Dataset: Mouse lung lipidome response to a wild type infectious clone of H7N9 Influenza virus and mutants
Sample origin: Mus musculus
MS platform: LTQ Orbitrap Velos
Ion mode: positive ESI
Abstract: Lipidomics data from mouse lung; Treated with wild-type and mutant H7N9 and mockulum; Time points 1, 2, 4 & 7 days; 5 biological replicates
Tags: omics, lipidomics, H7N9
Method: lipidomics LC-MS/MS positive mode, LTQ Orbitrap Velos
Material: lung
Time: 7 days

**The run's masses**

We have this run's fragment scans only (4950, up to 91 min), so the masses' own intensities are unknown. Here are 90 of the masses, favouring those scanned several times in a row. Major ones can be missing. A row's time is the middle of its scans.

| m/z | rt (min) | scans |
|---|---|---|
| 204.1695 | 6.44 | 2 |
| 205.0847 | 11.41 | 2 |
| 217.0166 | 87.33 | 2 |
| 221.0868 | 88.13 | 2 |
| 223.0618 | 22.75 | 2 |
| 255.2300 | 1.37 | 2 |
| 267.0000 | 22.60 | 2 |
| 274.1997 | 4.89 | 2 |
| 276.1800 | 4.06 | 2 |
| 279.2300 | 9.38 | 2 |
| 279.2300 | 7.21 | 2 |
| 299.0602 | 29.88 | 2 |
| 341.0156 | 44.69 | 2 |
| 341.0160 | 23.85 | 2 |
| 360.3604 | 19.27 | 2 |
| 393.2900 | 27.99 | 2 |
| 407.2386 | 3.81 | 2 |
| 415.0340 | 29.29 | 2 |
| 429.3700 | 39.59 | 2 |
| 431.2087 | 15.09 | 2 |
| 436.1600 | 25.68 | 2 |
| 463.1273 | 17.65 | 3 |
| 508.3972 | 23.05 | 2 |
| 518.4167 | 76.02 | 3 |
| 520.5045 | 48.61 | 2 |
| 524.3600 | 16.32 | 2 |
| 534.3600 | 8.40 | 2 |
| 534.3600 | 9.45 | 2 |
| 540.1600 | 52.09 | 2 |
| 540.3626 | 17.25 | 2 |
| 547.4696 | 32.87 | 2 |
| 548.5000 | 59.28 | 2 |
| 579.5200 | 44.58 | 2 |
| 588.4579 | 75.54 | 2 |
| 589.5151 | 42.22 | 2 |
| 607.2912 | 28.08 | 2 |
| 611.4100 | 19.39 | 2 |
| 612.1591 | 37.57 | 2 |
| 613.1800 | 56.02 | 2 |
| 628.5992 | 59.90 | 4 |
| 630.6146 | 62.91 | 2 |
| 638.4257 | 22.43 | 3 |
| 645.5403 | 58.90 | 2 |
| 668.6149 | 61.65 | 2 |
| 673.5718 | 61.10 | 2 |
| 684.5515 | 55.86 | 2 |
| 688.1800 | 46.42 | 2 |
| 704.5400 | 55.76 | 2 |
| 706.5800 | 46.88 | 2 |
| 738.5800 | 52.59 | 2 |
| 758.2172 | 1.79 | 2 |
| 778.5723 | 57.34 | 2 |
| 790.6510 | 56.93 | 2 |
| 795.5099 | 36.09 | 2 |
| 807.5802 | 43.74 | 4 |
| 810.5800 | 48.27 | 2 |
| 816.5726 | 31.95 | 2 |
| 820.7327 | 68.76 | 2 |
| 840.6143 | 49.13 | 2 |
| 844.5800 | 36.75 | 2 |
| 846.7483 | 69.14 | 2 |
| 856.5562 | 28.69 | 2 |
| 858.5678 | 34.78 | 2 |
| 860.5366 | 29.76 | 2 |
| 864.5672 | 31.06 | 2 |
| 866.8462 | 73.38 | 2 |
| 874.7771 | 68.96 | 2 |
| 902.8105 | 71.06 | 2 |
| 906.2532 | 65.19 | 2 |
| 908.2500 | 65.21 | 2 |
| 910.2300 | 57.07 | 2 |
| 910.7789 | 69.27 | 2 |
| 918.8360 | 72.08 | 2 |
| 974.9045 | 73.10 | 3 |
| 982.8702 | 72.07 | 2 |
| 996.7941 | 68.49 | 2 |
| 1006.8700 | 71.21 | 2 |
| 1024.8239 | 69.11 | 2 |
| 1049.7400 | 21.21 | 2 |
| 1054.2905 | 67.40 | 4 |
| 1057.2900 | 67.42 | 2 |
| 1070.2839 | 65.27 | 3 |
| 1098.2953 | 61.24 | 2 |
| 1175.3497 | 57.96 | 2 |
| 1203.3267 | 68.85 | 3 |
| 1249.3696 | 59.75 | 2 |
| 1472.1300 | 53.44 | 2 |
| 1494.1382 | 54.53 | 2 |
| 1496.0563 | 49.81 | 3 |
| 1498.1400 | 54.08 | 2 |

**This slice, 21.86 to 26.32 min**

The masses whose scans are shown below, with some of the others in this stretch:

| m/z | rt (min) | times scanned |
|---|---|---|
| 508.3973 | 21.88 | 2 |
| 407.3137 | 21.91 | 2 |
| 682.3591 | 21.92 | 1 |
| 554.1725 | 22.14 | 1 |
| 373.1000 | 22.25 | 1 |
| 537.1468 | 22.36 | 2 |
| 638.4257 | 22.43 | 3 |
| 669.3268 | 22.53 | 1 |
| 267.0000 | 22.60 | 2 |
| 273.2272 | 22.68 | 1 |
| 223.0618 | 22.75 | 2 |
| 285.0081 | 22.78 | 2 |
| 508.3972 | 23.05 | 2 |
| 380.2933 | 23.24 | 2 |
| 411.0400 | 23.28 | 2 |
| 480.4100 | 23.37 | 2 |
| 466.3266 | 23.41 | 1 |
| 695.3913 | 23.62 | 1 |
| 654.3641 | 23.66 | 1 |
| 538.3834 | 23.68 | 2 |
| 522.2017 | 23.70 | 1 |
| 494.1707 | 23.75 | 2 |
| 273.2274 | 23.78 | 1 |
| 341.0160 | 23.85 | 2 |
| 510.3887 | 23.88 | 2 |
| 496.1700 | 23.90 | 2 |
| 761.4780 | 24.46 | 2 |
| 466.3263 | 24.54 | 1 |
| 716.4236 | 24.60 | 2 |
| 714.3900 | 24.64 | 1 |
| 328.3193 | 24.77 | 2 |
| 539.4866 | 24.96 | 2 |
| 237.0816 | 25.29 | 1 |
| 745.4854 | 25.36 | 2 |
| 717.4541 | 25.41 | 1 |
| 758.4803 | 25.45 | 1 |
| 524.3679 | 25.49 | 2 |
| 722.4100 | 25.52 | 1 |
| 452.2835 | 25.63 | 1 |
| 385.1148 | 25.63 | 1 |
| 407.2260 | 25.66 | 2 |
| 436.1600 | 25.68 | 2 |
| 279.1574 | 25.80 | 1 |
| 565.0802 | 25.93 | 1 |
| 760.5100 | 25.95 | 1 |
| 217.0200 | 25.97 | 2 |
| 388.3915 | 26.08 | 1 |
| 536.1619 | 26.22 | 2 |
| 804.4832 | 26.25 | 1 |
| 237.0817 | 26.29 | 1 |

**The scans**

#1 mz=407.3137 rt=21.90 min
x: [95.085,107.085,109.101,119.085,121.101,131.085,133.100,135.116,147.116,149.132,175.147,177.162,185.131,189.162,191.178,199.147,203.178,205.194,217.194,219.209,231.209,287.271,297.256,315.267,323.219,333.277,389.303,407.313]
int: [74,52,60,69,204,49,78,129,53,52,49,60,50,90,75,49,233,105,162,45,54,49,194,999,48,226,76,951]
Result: C25H43O4+; most likely C25H42O4 as [M+H]+. No structure assigned. Confidence 0.98.
Annotated peaks:
  407.313 C25H43O4+ precursor
  389.303 C25H41O3+ (loss of H2O)
  333.277 C22H37O2+ (loss of C3H6O2)
  323.219 C19H31O4+ (loss of C6H12)
  315.267 C22H35O+ (loss of C3H8O3)
  297.256 C22H33+
  287.271 C21H35+
  231.209 C17H27+
  219.209 C16H27+
  217.194 C16H25+
  205.194 C15H25+
  203.178 C15H23+
  199.147 C15H19+
  191.178 C14H23+
  189.162 C14H21+
  185.131 C14H17+
  177.162 C13H21+
  175.147 C13H19+
  149.132 C11H17+
  147.116 C11H15+
  135.116 C10H15+
  133.100 C10H13+
  131.085 C10H11+
  121.101 C9H13+
  119.085 C9H11+
  109.101 C8H13+
  107.085 C8H11+
  95.085 C7H11+

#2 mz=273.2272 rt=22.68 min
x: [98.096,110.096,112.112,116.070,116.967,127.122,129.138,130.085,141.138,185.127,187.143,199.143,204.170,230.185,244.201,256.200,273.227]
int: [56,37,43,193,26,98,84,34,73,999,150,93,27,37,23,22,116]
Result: C13H29N4O2+; most likely C13H28N4O2 as [M+H]+. No structure assigned. Confidence 0.70.
Annotated peaks:
  273.227 C13H29N4O2+ precursor
  199.143 C10H19N2O2+ (loss of C3H10N2)
  187.143 C9H19N2O2+ (loss of C4H10N2)
  185.127 C9H17N2O2+ (loss of C4H12N2)
  141.138 C8H17N2+
  129.138 C7H17N2+
  127.122 C7H15N2+
  116.070 C5H10NO2+
  112.112 C7H14N+
  98.096 C6H12N+

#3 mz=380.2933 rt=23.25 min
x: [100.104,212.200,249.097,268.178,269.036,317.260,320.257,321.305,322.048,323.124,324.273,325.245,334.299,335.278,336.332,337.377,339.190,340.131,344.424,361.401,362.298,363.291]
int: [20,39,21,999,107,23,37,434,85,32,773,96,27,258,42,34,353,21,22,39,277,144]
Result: Composition C26H38NO+; not identified further. A better scan would help confirm this. Much of the strong signal is not assigned to this ion.

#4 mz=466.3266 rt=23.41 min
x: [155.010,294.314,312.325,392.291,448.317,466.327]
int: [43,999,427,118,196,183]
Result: C23H49NO6P+; most likely C23H48NO6P as [M+H]+. No structure assigned. Confidence 0.98. Class: Glycerophospholipids.
Annotated peaks:
  466.327 C23H49NO6P+ precursor
  448.317 C23H47NO5P+ (loss of H2O)
  392.291 C20H43NO4P+ (loss of C3H6O2)
  312.325 C20H42NO+
  294.314 C20H40N+
  155.010 C3H8O5P+

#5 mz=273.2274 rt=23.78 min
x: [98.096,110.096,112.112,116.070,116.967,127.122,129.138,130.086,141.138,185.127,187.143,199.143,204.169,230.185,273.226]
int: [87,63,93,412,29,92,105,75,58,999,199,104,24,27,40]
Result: C13H29N4O2+; most likely C13H28N4O2 as [M+H]+. No structure assigned. Confidence 0.70.
Annotated peaks:
  273.226 C13H29N4O2+ precursor
  199.143 C10H19N2O2+ (loss of C3H10N2)
  187.143 C9H19N2O2+ (loss of C4H10N2)
  185.127 C9H17N2O2+ (loss of C4H12N2)
  141.138 C8H17N2+
  130.086 C6H12NO2+
  129.138 C7H17N2+
  127.122 C7H15N2+
  116.070 C5H10NO2+
  112.112 C7H14N+
  110.096 C7H12N+
  98.096 C6H12N+

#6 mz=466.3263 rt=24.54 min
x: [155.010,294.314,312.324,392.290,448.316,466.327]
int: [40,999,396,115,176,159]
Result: C23H49NO6P+; most likely C23H48NO6P as [M+H]+. No structure assigned. Confidence 0.98. Class: Glycerophospholipids.
Annotated peaks:
  466.327 C23H49NO6P+ precursor
  448.316 C23H47NO5P+ (loss of H2O)
  392.290 C20H43NO4P+ (loss of C3H6O2)
  312.324 C20H42NO+
  294.314 C20H40N+

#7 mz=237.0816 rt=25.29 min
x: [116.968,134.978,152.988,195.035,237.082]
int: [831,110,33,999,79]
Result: Likely inorganic or metal-containing ion. Confidence 0.93.

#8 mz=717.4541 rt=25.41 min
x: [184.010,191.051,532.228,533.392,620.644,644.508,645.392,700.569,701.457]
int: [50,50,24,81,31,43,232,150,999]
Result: Best ion formula, uncertain: C42H61N4O6+. A better scan would help confirm this.

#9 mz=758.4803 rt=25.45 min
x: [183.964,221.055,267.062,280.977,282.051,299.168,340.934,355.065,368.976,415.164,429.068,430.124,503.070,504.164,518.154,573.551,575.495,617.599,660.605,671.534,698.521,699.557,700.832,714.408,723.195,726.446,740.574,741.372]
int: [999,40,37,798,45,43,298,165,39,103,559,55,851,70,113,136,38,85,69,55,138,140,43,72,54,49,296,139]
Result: Best ion formula, uncertain: C44H64N5O6+. This ion alone may not settle the call. Much of the strong signal is not assigned to this ion.

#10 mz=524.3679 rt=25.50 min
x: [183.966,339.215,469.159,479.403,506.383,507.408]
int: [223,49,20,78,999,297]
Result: Best ion formula, uncertain: C26H55NO7P+. Much of the strong signal is not assigned to this ion.

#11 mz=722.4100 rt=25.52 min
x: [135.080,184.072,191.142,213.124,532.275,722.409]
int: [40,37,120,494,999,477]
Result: C42H57N3NaO6+; most likely C42H57N3O6 as [M+Na]+. No structure assigned. Confidence 0.89.
Annotated peaks:
  722.409 C42H57N3NaO6+ precursor
  532.275 C29H39N3NaO5+
  213.124 C13H18NaO+
  191.142 C13H19O+

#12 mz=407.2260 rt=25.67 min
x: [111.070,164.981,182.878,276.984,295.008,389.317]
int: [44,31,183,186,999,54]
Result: Composition C20H39O4S2+; not identified further. A better scan would help confirm this. Much of the strong signal is not assigned to this ion.

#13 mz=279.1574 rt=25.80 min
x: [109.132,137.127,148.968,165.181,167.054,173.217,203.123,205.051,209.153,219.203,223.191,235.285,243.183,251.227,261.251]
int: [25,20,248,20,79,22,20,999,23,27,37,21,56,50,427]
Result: Composition C16H23O4+; not identified further. A better scan would help confirm this. Much of the strong signal is not assigned to this ion.

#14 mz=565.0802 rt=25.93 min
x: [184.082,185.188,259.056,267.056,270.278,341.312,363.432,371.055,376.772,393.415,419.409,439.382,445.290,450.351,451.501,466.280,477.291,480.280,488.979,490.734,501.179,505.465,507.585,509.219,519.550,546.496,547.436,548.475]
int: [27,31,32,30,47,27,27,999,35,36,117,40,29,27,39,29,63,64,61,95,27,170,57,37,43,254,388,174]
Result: Best ion formula, uncertain: C16H27N2O16P2+.

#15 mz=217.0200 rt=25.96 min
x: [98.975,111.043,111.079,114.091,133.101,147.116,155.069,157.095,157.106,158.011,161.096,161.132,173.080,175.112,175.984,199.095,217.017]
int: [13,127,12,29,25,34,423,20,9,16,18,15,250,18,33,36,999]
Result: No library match. No confident formula.

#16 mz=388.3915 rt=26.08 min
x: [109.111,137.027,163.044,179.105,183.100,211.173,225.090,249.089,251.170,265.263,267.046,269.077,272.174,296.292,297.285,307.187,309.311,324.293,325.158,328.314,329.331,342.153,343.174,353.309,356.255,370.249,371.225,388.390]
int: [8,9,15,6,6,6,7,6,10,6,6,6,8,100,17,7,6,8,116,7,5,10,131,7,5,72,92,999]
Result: Composition C27H50N+; not identified further. A better scan would help confirm this.

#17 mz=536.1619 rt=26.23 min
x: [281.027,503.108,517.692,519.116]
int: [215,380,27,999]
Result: Likely siloxane background ion. A better scan would help confirm this. Confidence 0.93.

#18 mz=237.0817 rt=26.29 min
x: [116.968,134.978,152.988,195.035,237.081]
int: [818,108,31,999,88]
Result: Likely inorganic or metal-containing ion. Confidence 0.93.

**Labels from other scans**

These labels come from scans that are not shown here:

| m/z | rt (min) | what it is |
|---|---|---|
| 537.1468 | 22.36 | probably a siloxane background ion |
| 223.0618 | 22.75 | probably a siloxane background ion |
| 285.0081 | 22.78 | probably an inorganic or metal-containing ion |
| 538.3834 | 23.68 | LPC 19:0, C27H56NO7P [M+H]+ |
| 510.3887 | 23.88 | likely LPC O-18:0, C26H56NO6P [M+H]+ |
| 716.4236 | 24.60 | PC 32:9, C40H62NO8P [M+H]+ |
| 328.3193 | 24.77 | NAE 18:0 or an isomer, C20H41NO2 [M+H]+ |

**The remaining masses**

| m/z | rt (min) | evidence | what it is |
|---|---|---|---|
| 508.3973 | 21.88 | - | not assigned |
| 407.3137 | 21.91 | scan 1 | probably C25H42O4 [M+H]+ |
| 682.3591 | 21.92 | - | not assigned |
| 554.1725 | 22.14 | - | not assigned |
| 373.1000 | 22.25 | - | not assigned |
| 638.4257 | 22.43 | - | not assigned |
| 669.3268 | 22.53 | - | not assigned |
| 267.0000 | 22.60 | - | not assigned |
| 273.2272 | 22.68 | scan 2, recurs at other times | probably C13H28N4O2 [M+H]+ (perhaps background, or a peak's tail) |
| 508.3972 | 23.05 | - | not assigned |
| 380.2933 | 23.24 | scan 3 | probably C26H38NO+ (the spectrum may be mixed) |
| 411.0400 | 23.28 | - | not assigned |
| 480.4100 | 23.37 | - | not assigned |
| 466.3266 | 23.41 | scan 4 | probably C23H48NO6P [M+H]+ |
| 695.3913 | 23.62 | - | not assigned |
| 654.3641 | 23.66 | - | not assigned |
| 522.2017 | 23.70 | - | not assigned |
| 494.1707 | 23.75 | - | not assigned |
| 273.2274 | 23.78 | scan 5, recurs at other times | probably C13H28N4O2 [M+H]+ (perhaps background, or a peak's tail) |
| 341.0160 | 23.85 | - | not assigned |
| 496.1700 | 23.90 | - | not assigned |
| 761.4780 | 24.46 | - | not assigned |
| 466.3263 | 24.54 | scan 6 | probably C23H48NO6P [M+H]+ |
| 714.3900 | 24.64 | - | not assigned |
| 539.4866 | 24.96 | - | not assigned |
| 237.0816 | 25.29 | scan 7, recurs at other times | probably an inorganic or metal-containing ion (perhaps background, or a peak's tail) |
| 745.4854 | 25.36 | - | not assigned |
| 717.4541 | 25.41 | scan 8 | tentatively C42H61N4O6+ |
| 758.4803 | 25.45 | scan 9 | tentatively C44H64N5O6+ (the spectrum may be mixed) |
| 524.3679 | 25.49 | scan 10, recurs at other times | tentatively C26H55NO7P+ (the spectrum may be mixed) (perhaps background, or a peak's tail) |
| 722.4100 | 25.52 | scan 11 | probably C42H57N3O6 [M+Na]+ |
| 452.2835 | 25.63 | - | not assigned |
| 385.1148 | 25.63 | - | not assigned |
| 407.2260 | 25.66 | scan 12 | probably C20H39O4S2+ (the spectrum may be mixed) |
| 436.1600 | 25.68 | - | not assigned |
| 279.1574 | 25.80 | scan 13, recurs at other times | probably C16H23O4+ (the spectrum may be mixed) (perhaps background, or a peak's tail) |
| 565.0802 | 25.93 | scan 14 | tentatively C16H27N2O16P2+ |
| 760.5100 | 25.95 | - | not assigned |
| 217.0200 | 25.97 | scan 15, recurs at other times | not assigned (perhaps background, or a peak's tail) |
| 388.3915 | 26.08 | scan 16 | probably C27H50N+ |
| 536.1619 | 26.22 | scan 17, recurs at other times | probably a siloxane background ion (perhaps background, or a peak's tail) |
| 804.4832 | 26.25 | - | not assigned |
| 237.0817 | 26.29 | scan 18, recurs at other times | probably an inorganic or metal-containing ion (perhaps background, or a peak's tail) |